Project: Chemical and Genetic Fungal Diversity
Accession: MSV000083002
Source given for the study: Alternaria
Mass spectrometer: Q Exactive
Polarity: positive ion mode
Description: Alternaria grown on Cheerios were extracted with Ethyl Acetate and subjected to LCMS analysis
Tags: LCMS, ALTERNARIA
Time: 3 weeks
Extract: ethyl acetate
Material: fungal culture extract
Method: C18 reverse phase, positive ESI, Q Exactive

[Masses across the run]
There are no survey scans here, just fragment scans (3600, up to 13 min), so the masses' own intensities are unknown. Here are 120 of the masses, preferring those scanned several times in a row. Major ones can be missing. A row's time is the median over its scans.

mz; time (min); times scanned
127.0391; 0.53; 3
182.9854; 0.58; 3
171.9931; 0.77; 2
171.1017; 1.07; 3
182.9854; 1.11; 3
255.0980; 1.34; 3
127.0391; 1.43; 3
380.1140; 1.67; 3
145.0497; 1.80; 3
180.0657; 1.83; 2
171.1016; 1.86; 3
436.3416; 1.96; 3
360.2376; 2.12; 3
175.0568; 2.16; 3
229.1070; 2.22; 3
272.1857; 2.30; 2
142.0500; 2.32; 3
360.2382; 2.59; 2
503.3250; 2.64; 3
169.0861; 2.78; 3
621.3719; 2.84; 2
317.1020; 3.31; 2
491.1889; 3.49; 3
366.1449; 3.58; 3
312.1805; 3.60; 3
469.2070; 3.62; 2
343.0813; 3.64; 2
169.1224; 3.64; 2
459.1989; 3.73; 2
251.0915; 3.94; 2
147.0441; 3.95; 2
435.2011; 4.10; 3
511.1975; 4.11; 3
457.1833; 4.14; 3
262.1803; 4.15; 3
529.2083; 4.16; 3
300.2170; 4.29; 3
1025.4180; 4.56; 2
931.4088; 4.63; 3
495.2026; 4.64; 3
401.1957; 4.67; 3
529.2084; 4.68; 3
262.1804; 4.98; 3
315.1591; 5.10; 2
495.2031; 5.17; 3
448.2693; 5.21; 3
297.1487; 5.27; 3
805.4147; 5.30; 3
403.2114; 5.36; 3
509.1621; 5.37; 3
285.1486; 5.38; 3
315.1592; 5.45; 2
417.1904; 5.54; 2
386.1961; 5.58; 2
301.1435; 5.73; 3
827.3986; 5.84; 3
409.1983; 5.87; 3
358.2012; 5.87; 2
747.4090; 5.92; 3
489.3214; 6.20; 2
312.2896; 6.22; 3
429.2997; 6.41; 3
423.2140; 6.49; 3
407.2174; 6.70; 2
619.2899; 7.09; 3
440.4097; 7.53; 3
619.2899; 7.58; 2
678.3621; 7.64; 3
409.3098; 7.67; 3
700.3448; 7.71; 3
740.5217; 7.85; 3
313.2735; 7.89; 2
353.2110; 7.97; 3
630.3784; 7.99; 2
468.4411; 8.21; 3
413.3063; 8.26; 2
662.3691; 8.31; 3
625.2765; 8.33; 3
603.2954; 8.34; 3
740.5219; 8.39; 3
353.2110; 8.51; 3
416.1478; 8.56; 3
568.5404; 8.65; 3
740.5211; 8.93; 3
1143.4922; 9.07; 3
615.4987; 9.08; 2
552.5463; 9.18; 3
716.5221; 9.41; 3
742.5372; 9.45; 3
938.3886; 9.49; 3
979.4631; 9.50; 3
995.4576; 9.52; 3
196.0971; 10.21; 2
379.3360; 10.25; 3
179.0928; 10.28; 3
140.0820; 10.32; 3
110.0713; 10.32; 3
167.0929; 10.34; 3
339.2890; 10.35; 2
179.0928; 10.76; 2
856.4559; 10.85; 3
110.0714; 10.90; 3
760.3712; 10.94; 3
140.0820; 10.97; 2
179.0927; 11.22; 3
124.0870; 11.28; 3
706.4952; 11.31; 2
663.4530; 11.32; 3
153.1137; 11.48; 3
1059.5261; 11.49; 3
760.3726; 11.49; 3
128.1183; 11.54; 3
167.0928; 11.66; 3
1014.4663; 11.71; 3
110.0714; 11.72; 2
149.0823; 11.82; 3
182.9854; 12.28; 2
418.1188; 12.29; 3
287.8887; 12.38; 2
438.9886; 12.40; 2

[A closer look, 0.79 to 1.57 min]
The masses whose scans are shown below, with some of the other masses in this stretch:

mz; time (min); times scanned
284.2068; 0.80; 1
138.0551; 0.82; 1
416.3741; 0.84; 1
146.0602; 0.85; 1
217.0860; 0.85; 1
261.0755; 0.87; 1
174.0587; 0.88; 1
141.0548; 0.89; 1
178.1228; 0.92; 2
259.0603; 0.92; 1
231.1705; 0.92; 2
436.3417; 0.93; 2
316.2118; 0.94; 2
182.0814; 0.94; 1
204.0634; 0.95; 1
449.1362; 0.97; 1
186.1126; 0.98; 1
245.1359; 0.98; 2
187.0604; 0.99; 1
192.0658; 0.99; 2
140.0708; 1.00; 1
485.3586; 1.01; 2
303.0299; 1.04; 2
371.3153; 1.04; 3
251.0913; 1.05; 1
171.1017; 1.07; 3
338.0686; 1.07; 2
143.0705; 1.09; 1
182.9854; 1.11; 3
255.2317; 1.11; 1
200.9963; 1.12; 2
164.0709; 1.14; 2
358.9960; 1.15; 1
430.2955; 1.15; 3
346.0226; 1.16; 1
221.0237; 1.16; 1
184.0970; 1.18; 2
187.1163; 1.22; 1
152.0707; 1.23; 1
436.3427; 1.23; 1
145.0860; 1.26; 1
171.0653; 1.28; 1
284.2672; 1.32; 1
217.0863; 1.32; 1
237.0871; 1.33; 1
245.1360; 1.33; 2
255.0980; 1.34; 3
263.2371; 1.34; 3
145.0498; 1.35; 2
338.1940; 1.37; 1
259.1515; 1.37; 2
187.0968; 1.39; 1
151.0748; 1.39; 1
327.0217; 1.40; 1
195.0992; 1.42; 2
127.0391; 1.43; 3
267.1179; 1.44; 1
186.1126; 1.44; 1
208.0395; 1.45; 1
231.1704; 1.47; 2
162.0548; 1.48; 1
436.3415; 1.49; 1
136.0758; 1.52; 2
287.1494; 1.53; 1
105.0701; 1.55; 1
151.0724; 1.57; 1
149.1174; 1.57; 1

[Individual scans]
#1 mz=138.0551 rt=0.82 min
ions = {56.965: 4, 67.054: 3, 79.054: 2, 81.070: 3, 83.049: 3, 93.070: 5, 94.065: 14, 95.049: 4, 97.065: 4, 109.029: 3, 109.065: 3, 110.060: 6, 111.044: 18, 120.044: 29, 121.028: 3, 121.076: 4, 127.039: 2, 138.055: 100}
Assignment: Composition C7H8NO2+; not identified further. Confidence 1.00.
Peak assignments: 67.054 C5H7+ loss of C2HNO2; 79.054 C6H7+ loss of CHNO2; 83.049 C5H7O+ loss of C2HNO; 94.065 C6H8N+ loss of CO2; 95.049 C6H7O+ loss of HNCO; 109.029 C6H5O2+ loss of CH3N; 110.060 C6H8NO+ loss of CO; 111.044 C6H7O2+ loss of HCN; 120.044 C7H6NO+ loss of H2O; 121.028 C7H5O2+ loss of NH3; 138.055 C7H8NO2+ (precursor)

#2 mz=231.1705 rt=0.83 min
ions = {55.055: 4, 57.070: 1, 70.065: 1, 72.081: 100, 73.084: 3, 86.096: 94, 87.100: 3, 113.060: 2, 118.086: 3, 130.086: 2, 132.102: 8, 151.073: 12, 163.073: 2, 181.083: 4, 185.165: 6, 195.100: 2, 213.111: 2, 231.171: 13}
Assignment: Ion C11H23N2O3+, likely [M+H]+ of C11H22N2O3; structure open. Confidence 1.00. Class: Carboxylic acids and derivatives.
Ranked candidates for C11H22N2O3 [M+H]+: Valylleucine, CC(C)CC(NC(=O)C(N)C(C)C)C(=O)O, p=14%; ValylIsoleucine, CCC(C)C(NC(=O)C(N)C(C)C)C(=O)O, p=6%; something else, p=80%
Peak assignments: 55.055 C4H7+; 72.081 C4H10N+; 86.096 C5H12N+; 132.102 C6H14NO2+ loss of C5H9NO; 185.165 C10H21N2O+ loss of CH2O2; 231.171 C11H23N2O3+ (precursor)

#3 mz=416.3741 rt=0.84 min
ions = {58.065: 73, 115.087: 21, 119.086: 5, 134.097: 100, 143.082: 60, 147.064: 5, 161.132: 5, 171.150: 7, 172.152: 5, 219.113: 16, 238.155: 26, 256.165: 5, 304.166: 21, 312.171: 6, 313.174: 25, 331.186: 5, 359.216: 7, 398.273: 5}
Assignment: Small ions: 171.150 C9H19N2O+, 143.082 C6H11N2O2+, 134.097 C9H12N+, 119.086 C9H11+, 115.087 C5H11N2O+, 58.065 C3H8N+. No formula scored well. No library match.

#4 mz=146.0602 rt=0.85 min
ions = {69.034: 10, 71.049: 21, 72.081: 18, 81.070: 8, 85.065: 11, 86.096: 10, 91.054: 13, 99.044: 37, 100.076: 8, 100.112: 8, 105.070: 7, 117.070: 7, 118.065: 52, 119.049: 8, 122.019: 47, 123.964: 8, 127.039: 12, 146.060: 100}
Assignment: Best ion formula, uncertain: C9H8NO+.

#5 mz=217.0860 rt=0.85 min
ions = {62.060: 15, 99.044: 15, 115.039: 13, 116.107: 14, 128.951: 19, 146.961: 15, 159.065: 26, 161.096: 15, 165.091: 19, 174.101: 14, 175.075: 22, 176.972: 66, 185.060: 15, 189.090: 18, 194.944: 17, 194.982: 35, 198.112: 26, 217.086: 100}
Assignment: Losses from the precursor: CO to 189.090, CH4O to 185.060, C2H2O to 175.075. Small ions: 99.044 C5H7O2+, 62.060 C2H8NO+. No formula scored well. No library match.

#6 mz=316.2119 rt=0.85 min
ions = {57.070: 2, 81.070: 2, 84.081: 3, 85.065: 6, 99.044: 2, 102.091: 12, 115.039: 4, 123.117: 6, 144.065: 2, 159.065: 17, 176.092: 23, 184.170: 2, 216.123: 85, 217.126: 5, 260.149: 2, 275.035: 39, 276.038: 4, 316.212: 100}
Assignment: Tentatively COC(=O)CCC(=O)OCCN1C(C)(C)CC(O)CC1(C)C (C16H29NO5, [M+H]+). Confidence 0.63.
Ranked candidates for C16H29NO5 [M+H]+: COC(=O)CCC(=O)OCCN1C(C)(C)CC(O)CC1(C)C, p=63%; C=C(CC(=O)OC)OOCCN1C(C)(C)CC(O)CC1(C)C, p=6%; COC(=O)CCC(=O)OCCN1C(C)(C)CCC(O)C1(C)C, p=3%; something else, p=28%
Peak assignments: 85.065 C5H9O+; 102.091 C5H12NO+; 115.039 C5H7O3+; 123.117 C9H15+; 159.065 C7H11O4+; 176.092 C7H14NO4+; 216.123 C10H18NO4+; 316.212 C16H30NO5+ (precursor)

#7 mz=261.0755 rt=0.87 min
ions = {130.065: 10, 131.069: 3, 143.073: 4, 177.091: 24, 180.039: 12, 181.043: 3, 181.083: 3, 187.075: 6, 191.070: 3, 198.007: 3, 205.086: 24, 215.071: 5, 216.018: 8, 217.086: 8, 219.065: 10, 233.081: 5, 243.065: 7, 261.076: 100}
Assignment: Composition C14H13O5+; not identified further. Confidence 0.99.
Ranked candidates for C14H12O5 [M+H]+: COc1cc(O)c2c(=O)oc3c(c2c1)C(=O)CC3C, p=5%; 1-deoxyrubralactone, COc1cc(O)c2c(=O)oc3c(c2c1)C(C)CC3=O, p=5%; 6-hydroxy-2,3,8-trimethyl-4-oxochromene-5,7-dicarbaldehyde, Cc1oc2c(C)c(C=O)c(O)c(C=O)c2c(=O)c1C, p=4%; something else, p=86%
Peak assignments: 177.091 C11H13O2+ loss of C3O3; 187.075 C12H11O2+ loss of C2H2O3; 191.070 C11H11O3+ loss of C3H2O2; 205.086 C12H13O3+ loss of C2O2; 215.071 C13H11O3+ loss of CH2O2; 217.086 C13H13O3+ loss of CO2; 219.065 C12H11O4+ loss of C2H2O; 233.081 C13H13O4+ loss of CO; 243.065 C14H11O4+ loss of H2O; 261.076 C14H13O5+ (precursor)

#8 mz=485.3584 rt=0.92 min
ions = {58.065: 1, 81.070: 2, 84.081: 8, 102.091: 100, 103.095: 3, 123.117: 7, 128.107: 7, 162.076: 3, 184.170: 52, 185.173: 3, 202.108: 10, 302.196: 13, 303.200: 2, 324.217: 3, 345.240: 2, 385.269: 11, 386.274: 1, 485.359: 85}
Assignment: Ion C26H49N2O6+, likely [M+H]+ of C26H48N2O6; structure open. Confidence 0.98. Class: Piperidines.
Ranked candidates for C26H48N2O6 [M+H]+: CC1(C)CC(OC(=O)CCC(=O)OC2CC(C)(C)N(CCO)C(C)(C)C2)CC(C)(C)N1CCO, p=49%; CCON1C(C)(C)CC(OC(=O)CCC(=O)OC2CC(C)(C)N(OCC)C(C)(C)C2)CC1(C)C, p=5%; something else, p=46%
Peak assignments: 84.081 C5H10N+; 102.091 C5H12NO+; 123.117 C9H15+; 128.107 C7H14NO+; 184.170 C11H22NO+; 202.108 C9H16NO4+; 302.196 C15H28NO5+; 385.269 C20H37N2O5+; 485.359 C26H49N2O6+ (precursor)

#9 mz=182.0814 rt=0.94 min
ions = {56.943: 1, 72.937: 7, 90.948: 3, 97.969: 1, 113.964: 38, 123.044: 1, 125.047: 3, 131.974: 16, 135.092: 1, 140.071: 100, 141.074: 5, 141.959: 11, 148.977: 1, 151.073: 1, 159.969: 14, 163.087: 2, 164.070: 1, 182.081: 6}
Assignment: Ion C9H12NO3+, likely [M+H]+ of C9H11NO3; structure open. Confidence 0.91.
Peak assignments: 140.071 C7H10NO2+ loss of C2H2O; 182.081 C9H12NO3+ (precursor)

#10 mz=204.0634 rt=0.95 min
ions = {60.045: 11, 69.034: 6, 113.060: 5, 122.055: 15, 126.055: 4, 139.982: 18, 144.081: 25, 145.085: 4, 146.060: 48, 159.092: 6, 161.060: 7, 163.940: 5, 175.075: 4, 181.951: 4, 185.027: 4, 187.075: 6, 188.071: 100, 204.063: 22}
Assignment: Elutes with scan 9, and together they fit one molecule, C9H11NO3, as [M+H]+ there and [M+Na]+ here. So this ion is probably C9H11NNaO3+.

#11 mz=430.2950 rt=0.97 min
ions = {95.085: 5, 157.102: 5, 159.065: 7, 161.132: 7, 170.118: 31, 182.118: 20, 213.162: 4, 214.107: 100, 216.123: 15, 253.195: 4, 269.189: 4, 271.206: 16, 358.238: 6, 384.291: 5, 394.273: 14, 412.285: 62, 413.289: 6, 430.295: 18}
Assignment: C26H39NO4, [M+H]+: CCC(C)c1c(O)c(C(=O)C2C3C(C)CC(C)CC3C=CC2C2(C)OC2C)c(O)n1C or an isomer (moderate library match).
Peak assignments: 95.085 C7H11+; 161.132 C12H17+; 170.118 C9H16NO2+; 182.118 C10H16NO2+; 214.107 C10H16NO4+; 358.238 C22H32NO3+ loss of C4H8O; 384.291 C25H38NO2+ loss of CH2O2; 394.273 C26H36NO2+ loss of 2 H2O; 412.285 C26H38NO3+ loss of H2O; 430.295 C26H40NO4+ (precursor)

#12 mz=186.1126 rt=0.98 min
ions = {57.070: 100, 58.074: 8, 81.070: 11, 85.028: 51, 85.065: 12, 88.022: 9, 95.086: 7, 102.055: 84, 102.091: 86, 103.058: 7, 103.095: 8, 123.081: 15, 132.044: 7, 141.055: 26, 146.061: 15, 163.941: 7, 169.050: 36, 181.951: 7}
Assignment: Composition C9H16NO3+; not identified further. Confidence 0.99.
Peak assignments: 57.070 C4H9+; 81.070 C6H9+; 85.028 C4H5O2+; 85.065 C5H9O+; 95.086 C7H11+ loss of C2H5NO3; 102.055 C4H8NO2+ loss of C5H8O; 102.091 C5H12NO+ loss of C4H4O2; 123.081 C8H11O+ loss of CH5NO2; 141.055 C7H9O3+ loss of C2H7N

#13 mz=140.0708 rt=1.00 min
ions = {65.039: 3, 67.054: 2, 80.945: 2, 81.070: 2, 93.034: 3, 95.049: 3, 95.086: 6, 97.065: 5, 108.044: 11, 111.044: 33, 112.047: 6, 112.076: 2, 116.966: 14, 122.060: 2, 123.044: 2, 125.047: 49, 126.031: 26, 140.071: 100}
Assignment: Ion C7H10NO2+, likely [M+H]+ of C7H9NO2; structure open. Confidence 0.95.
Peak assignments: 65.039 C5H5+ loss of C2H5NO2; 67.054 C5H7+ loss of C2H3NO2; 93.034 C6H5O+ loss of CH5NO; 95.049 C6H7O+ loss of CH3NO; 97.065 C6H9O+ loss of HNCO; 108.044 C6H6NO+ loss of CH4O; 111.044 C6H7O2+ loss of CH3N; 122.060 C7H8NO+ loss of H2O; 123.044 C7H7O2+ loss of NH3; 125.047 C6H7NO2+•; 140.071 C7H10NO2+ (precursor)

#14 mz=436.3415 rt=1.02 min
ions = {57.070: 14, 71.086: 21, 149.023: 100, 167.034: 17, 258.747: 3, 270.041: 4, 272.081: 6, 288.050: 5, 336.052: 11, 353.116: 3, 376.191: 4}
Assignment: Ion C26H46NO4+, likely [M+NH4]+ of C26H42O4; structure open. Confidence 0.91. Class: Benzene and substituted derivatives.
Ranked candidates for C26H42O4 [M+NH4]+: Dinonyl phthalate, CCCCCCCCCOC(=O)c1ccccc1C(=O)OCCCCCCCCC, p=11%; Octyl decyl phthalate, CCCCCCCCCCOC(=O)c1ccccc1C(=O)OCCCCCCCC, p=5%; 1-O-heptyl 2-O-undecyl benzene-1,2-dicarboxylate, CCCCCCCCCCCOC(=O)c1ccccc1C(=O)OCCCCCCC, p=4%; bis(2-ethylheptyl) benzene-1,2-dicarboxylate, CCCCCC(CC)COC(=O)c1ccccc1C(=O)OCC(CC)CCCCC, p=3%; something else, p=77%
Peak assignments: 57.070 C4H9+; 71.086 C5H11+; 149.023 C8H5O3+; 167.034 C8H7O4+

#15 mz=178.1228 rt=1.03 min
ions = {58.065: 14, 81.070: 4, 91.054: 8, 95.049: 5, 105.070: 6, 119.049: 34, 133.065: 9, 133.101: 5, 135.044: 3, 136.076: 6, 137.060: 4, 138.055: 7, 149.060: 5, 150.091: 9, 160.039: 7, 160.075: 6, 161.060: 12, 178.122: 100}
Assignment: Composition C11H16NO+; not identified further. Confidence 0.96.
Ranked candidates for C11H16NO [M]+: (2-formylphenyl)methyl-trimethylazanium, C[N+](C)(C)Cc1ccccc1C=O, p=25%; trimethyl(phenacyl)azanium, C[N+](C)(C)CC(=O)c1ccccc1, p=4%; (3-formylphenyl)methyl-trimethylazanium, C[N+](C)(C)Cc1cccc(C=O)c1, p=3%; something else, p=68%
Peak assignments: 58.065 C3H8N+; 81.070 C6H9+ loss of C5H7NO; 91.054 C7H7+ loss of C4H9NO; 95.049 C6H7O+ loss of C5H9N; 105.070 C8H9+ loss of C3H7NO; 119.049 C8H7O+ loss of C3H9N; 133.065 C9H9O+ loss of C2H7N; 133.101 C10H13+ loss of CH3NO; 136.076 C8H10NO+ loss of C3H6; 150.091 C9H12NO+ loss of C2H4; 178.122 C11H16NO+ (precursor)

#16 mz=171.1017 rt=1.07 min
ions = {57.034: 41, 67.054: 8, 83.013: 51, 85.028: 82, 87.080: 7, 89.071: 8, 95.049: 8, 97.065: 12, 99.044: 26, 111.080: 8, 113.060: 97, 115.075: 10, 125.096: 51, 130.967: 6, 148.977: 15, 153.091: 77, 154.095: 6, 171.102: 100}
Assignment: Composition C9H15O3+; not identified further. Confidence 1.00.
Peak assignments: 57.034 C3H5O+; 67.054 C5H7+; 83.013 C4H3O2+ loss of C5H12O; 85.028 C4H5O2+ loss of C5H10O; 87.080 C5H11O+ loss of C4H4O2; 95.049 C6H7O+ loss of C3H8O2; 97.065 C6H9O+ loss of C3H6O2; 99.044 C5H7O2+ loss of C4H8O; 111.080 C7H11O+ loss of C2H4O2; 113.060 C6H9O2+ loss of C3H6O; 115.075 C6H11O2+ loss of C3H4O; 125.096 C8H13O+ loss of CH2O2; 153.091 C9H13O2+ loss of H2O; 171.102 C9H15O3+ (precursor)

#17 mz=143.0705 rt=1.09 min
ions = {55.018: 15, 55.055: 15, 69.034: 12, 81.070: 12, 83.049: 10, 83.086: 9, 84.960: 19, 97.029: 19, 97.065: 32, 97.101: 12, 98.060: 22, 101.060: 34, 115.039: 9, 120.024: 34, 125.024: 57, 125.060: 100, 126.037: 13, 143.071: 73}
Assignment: Composition C7H11O3+; not identified further. Confidence 0.99.
Peak assignments: 55.018 C3H3O+ loss of C4H8O2; 55.055 C4H7+ loss of C3H4O3; 69.034 C4H5O+ loss of C3H6O2; 81.070 C6H9+ loss of CH2O3; 83.049 C5H7O+ loss of C2H4O2; 97.029 C5H5O2+ loss of C2H6O; 97.065 C6H9O+ loss of CH2O2; 101.060 C5H9O2+ loss of C2H2O; 115.039 C5H7O3+ loss of C2H4; 125.060 C7H9O2+ loss of H2O; 143.071 C7H11O3+ (precursor)

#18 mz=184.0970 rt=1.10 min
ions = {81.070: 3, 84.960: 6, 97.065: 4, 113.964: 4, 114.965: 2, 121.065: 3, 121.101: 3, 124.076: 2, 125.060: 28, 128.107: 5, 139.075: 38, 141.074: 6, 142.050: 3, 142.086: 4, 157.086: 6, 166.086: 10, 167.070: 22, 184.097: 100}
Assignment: Ion C9H14NO3+, likely [M+H]+ of C9H13NO3; structure open. Confidence 0.90.
Ranked candidates for C9H13NO3 [M+H]+: 3-Aipta, CC(=O)C1=C(O)C(C(C)C)NC1=O, p=19%; something else, p=81%
Peak assignments: 81.070 C6H9+; 97.065 C6H9O+ loss of C3H5NO2; 121.065 C8H9O+ loss of CH5NO2; 124.076 C7H10NO+ loss of C2H4O2; 125.060 C7H9O2+ loss of C2H5NO; 128.107 C7H14NO+ loss of C2O2; 139.075 C8H11O2+ loss of CH3NO; 142.050 C6H8NO3+ loss of C3H6; 142.086 C7H12NO2+ loss of C2H2O; 157.086 C8H13O3+ loss of HCN; 166.086 C9H12NO2+ loss of H2O; 167.070 C9H11O3+ loss of NH3; 184.097 C9H14NO3+ (precursor)

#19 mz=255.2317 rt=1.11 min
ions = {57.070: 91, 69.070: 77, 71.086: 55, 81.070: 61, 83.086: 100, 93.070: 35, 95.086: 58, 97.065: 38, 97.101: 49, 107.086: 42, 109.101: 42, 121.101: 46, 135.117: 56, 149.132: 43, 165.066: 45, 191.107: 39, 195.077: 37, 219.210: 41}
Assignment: The ion is best explained as C16H31O2+.
Peak assignments: 57.070 C4H9+; 69.070 C5H9+; 71.086 C5H11+; 81.070 C6H9+; 83.086 C6H11+; 93.070 C7H9+; 95.086 C7H11+; 97.065 C6H9O+; 97.101 C7H13+; 107.086 C8H11+; 109.101 C8H13+; 121.101 C9H13+; 135.117 C10H15+; 219.210 C16H27+ loss of 2 H2O

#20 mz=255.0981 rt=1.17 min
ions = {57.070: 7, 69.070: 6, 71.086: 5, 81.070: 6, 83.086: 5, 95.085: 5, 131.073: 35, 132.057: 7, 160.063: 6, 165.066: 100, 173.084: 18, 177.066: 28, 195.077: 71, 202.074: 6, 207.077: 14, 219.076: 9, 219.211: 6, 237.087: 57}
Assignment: Composition C11H15N2O5+; not identified further. Confidence 1.00. Class: Benzene and substituted derivatives.
Peak assignments: 57.070 C4H9+; 69.070 C5H9+; 71.086 C5H11+; 81.070 C6H9+; 83.086 C6H11+; 95.085 C7H11+; 131.073 C9H9N+•; 165.066 C8H9N2O2+ loss of C3H6O3; 177.066 C9H9N2O2+ loss of C2H6O3; 195.077 C9H11N2O3+ loss of C2H4O2; 207.077 C10H11N2O3+ loss of CH4O2; 219.076 C11H11N2O3+ loss of 2 H2O; 237.087 C11H13N2O4+ loss of H2O

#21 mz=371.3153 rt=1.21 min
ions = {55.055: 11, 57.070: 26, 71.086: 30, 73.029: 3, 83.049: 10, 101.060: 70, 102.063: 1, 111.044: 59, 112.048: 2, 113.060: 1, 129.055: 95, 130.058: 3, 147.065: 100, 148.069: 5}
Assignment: Putatively Di(2-ethylhexyl) adipate (C22H42O4, [M+H]+): CCCCC(CC)COC(=O)CCCCC(=O)OCC(CC)CCCC. Compound class: Fatty Acyls.
Peak assignments: 55.055 C4H7+; 57.070 C4H9+ (*CCCC); 71.086 C5H11+; 83.049 C5H7O+; 101.060 C5H9O2+; 111.044 C6H7O2+; 129.055 C6H9O3+; 147.065 C6H11O4+

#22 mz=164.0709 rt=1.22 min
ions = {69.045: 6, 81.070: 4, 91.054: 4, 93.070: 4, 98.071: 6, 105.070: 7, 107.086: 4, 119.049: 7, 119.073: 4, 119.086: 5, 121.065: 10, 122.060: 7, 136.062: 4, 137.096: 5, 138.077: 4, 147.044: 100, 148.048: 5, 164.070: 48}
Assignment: Composition C9H10NO2+; not identified further. Confidence 0.99.
Peak assignments: 81.070 C6H9+ loss of C3HNO2; 91.054 C7H7+ loss of C2H3NO2; 105.070 C8H9+ loss of CHNO2; 119.049 C8H7O+ loss of CH3NO; 121.065 C8H9O+ loss of HNCO; 122.060 C7H8NO+ loss of C2H2O; 147.044 C9H7O2+ loss of NH3; 164.070 C9H10NO2+ (precursor)

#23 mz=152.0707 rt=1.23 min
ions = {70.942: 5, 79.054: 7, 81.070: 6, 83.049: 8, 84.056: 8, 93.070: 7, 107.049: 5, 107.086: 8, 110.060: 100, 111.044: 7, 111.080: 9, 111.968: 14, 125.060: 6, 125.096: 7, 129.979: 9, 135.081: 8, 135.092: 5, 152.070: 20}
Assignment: Ion C8H10NO2+, likely [M+H]+ of C8H9NO2; structure open. Confidence 0.90.
Ranked candidates for C8H9NO2 [M+H]+: Acetaminophen, CC(=O)Nc1ccc(O)cc1, p=35%; 3-Acetamidophenol, CC(=O)Nc1cccc(O)c1, p=6%; something else, p=59%
Peak assignments: 79.054 C6H7+ loss of C2H3NO2; 81.070 C6H9+ loss of C2HNO2; 83.049 C5H7O+ loss of C3H3NO; 93.070 C7H9+ loss of CHNO2; 107.049 C7H7O+ loss of CH3NO; 110.060 C6H8NO+ loss of C2H2O; 111.044 C6H7O2+ loss of C2H3N; 125.060 C7H9O2+ loss of HCN; 152.070 C8H10NO2+ (precursor)

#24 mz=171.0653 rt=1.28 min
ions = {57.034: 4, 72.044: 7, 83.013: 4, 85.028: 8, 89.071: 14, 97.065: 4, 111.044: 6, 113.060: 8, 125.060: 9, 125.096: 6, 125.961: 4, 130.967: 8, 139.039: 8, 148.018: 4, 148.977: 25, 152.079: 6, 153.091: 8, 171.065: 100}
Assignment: Best ion formula, uncertain: C8H11O4+.

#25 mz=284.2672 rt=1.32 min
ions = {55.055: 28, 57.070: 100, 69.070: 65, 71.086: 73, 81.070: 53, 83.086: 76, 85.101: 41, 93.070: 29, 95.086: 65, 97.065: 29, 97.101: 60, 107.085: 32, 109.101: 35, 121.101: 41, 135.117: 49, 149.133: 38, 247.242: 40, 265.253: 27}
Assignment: Small ions: 83.086 C6H11+, 81.070 C6H9+, 71.086 C5H11+, 69.070 C5H9+, 57.070 C4H9+, 55.055 C4H7+. No formula scored well. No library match.

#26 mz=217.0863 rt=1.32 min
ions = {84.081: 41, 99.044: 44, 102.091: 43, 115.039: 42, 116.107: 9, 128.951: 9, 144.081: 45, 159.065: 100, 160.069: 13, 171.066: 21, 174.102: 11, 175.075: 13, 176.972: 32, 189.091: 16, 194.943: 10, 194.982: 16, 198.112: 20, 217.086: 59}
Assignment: Losses from the precursor: CO to 189.091, C2H2O to 175.075. Small ions: 144.081 C10H10N+, 102.091 C5H12NO+, 99.044 C5H7O2+, 84.081 C5H10N+. Possible markers: 84.081 (lysine or pipecolate immonium). No formula scored well. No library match.

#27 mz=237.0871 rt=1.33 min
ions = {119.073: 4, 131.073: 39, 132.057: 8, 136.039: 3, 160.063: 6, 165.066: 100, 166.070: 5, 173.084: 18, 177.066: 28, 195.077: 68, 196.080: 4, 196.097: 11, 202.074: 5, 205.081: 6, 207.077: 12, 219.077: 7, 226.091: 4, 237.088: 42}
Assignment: Best ion formula, uncertain: C11H13N2O4+. Confidence 0.78.
Peak assignments: 131.073 C9H9N+•; 165.066 C8H9N2O2+ loss of C3H4O2; 177.066 C9H9N2O2+ loss of C2H4O2; 195.077 C9H11N2O3+ loss of C2H2O; 207.077 C10H11N2O3+ loss of CH2O; 219.077 C11H11N2O3+ loss of H2O; 237.088 C11H13N2O4+ (precursor)

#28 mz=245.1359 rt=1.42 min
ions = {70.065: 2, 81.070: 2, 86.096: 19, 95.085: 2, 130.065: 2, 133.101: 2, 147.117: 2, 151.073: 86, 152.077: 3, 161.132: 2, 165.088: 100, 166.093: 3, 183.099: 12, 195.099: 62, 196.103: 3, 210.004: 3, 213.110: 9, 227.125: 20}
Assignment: Best ion formula, uncertain: C8H17N6O3+. Confidence 0.56.
Peak assignments: 86.096 C5H12N+; 165.088 C6H9N6+; 183.099 C6H11N6O+ loss of C2H6O2; 195.099 C7H11N6O+; 213.110 C7H13N6O2+ loss of CH4O; 227.125 C8H15N6O2+ loss of H2O

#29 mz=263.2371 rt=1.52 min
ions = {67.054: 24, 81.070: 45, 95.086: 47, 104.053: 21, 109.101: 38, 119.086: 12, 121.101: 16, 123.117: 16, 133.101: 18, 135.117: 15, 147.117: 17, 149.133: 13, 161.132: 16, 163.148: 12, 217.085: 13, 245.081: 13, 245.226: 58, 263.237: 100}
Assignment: Composition C18H31O+; not identified further. Confidence 1.00. Class: Fatty Acyls.
Peak assignments: 67.054 C5H7+; 81.070 C6H9+; 95.086 C7H11+; 109.101 C8H13+; 119.086 C9H11+; 121.101 C9H13+; 123.117 C9H15+; 133.101 C10H13+; 135.117 C10H15+; 147.117 C11H15+; 149.133 C11H17+; 161.132 C12H17+; 163.148 C12H19+; 245.226 C18H29+ loss of H2O; 263.237 C18H31O+ (precursor)

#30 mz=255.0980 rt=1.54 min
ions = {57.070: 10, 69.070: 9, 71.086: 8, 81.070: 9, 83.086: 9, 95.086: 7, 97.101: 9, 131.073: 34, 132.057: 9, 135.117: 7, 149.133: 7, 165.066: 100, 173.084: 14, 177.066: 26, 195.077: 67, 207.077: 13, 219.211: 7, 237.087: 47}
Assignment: Composition C11H15N2O5+; not identified further. Confidence 1.00. Class: Benzene and substituted derivatives.
Peak assignments: 57.070 C4H9+; 69.070 C5H9+; 71.086 C5H11+; 81.070 C6H9+; 83.086 C6H11+; 95.086 C7H11+; 97.101 C7H13+; 131.073 C9H9N+•; 135.117 C10H15+; 165.066 C8H9N2O2+ loss of C3H6O3; 177.066 C9H9N2O2+ loss of C2H6O3; 195.077 C9H11N2O3+ loss of C2H4O2; 207.077 C10H11N2O3+ loss of CH4O2; 237.087 C11H13N2O4+ loss of H2O

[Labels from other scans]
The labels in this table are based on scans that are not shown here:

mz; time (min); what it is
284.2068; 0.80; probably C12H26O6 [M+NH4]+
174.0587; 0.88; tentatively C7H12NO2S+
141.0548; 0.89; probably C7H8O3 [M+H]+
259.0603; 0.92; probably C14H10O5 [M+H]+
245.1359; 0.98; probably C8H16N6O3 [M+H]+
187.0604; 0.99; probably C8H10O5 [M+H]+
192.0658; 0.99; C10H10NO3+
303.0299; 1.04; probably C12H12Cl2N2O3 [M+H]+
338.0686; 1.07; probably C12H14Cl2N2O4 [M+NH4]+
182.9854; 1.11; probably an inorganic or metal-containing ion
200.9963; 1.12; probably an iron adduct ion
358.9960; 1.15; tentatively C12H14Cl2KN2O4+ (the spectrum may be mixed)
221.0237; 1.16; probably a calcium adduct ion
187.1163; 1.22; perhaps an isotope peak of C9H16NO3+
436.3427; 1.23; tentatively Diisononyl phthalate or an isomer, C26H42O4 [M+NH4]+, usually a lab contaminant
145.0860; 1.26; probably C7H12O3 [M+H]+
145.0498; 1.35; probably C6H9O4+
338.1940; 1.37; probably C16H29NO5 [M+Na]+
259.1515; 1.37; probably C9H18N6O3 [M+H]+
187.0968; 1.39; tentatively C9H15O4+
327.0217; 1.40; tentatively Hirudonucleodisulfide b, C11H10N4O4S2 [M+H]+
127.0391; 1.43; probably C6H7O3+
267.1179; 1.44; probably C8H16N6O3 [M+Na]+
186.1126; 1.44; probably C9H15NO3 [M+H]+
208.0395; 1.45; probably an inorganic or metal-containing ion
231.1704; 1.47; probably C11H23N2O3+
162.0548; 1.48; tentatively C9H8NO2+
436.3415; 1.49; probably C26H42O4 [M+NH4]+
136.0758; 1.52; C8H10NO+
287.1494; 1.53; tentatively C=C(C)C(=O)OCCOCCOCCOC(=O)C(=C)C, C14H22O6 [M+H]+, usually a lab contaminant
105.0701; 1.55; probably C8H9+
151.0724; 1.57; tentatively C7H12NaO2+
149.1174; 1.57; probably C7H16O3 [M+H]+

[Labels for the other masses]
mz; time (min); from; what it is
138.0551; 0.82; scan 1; C7H8NO2+
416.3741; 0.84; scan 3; unlabelled
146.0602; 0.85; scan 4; tentatively C9H8NO+
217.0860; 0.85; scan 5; unlabelled
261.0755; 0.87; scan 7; C14H13O5+
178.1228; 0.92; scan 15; C11H16NO+
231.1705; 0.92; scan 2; probably C11H22N2O3 [M+H]+
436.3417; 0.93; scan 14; probably C26H42O4 [M+NH4]+
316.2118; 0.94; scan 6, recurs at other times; tentatively COC(=O)CCC(=O)OCCN1C(C)(C)CC(O)CC1(C)C, C16H29NO5 [M+H]+, usually a lab contaminant (perhaps background, or a peak's tail)
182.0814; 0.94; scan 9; probably C9H11NO3 [M+H]+
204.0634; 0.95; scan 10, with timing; probably [M+Na]+ of the molecule that gives 182.0814 (C9H11NO3)
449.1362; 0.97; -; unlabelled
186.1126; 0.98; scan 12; C9H16NO3+
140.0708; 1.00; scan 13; probably C7H9NO2 [M+H]+
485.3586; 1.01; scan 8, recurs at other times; probably C26H48N2O6 [M+H]+ (perhaps background, or a peak's tail)
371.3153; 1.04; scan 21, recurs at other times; putatively Di(2-ethylhexyl) adipate, C22H42O4 [M+H]+, usually a lab contaminant (perhaps background, or a peak's tail)
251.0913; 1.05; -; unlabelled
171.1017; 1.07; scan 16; C9H15O3+
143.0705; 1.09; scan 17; C7H11O3+
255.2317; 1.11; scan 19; C16H31O2+
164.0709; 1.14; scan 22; C9H10NO2+
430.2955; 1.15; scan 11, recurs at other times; tentatively CCC(C)c1c(O)c(C(=O)C2C3C(C)CC(C)CC3C=CC2C2(C)OC2C)c(O)n1C or an isomer, C26H39NO4 [M+H]+ (perhaps background, or a peak's tail)
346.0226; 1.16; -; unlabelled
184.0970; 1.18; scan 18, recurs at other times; probably C9H13NO3 [M+H]+ (perhaps background, or a peak's tail)
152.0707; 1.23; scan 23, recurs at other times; probably C8H9NO2 [M+H]+ (perhaps background, or a peak's tail)
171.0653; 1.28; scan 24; tentatively C8H11O4+
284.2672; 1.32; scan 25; unlabelled
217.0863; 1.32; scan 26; unlabelled
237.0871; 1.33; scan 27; tentatively C11H13N2O4+
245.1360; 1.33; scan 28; tentatively C8H17N6O3+
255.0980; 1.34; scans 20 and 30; C11H15N2O5+
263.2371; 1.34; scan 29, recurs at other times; C18H31O+ (perhaps background, or a peak's tail)
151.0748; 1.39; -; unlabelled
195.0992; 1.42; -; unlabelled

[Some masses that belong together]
- At 0.94 min, 2 masses probably come from one molecule, C9H11NO3: 182.0814 [M+H]+ and 204.0634 [M+Na]+.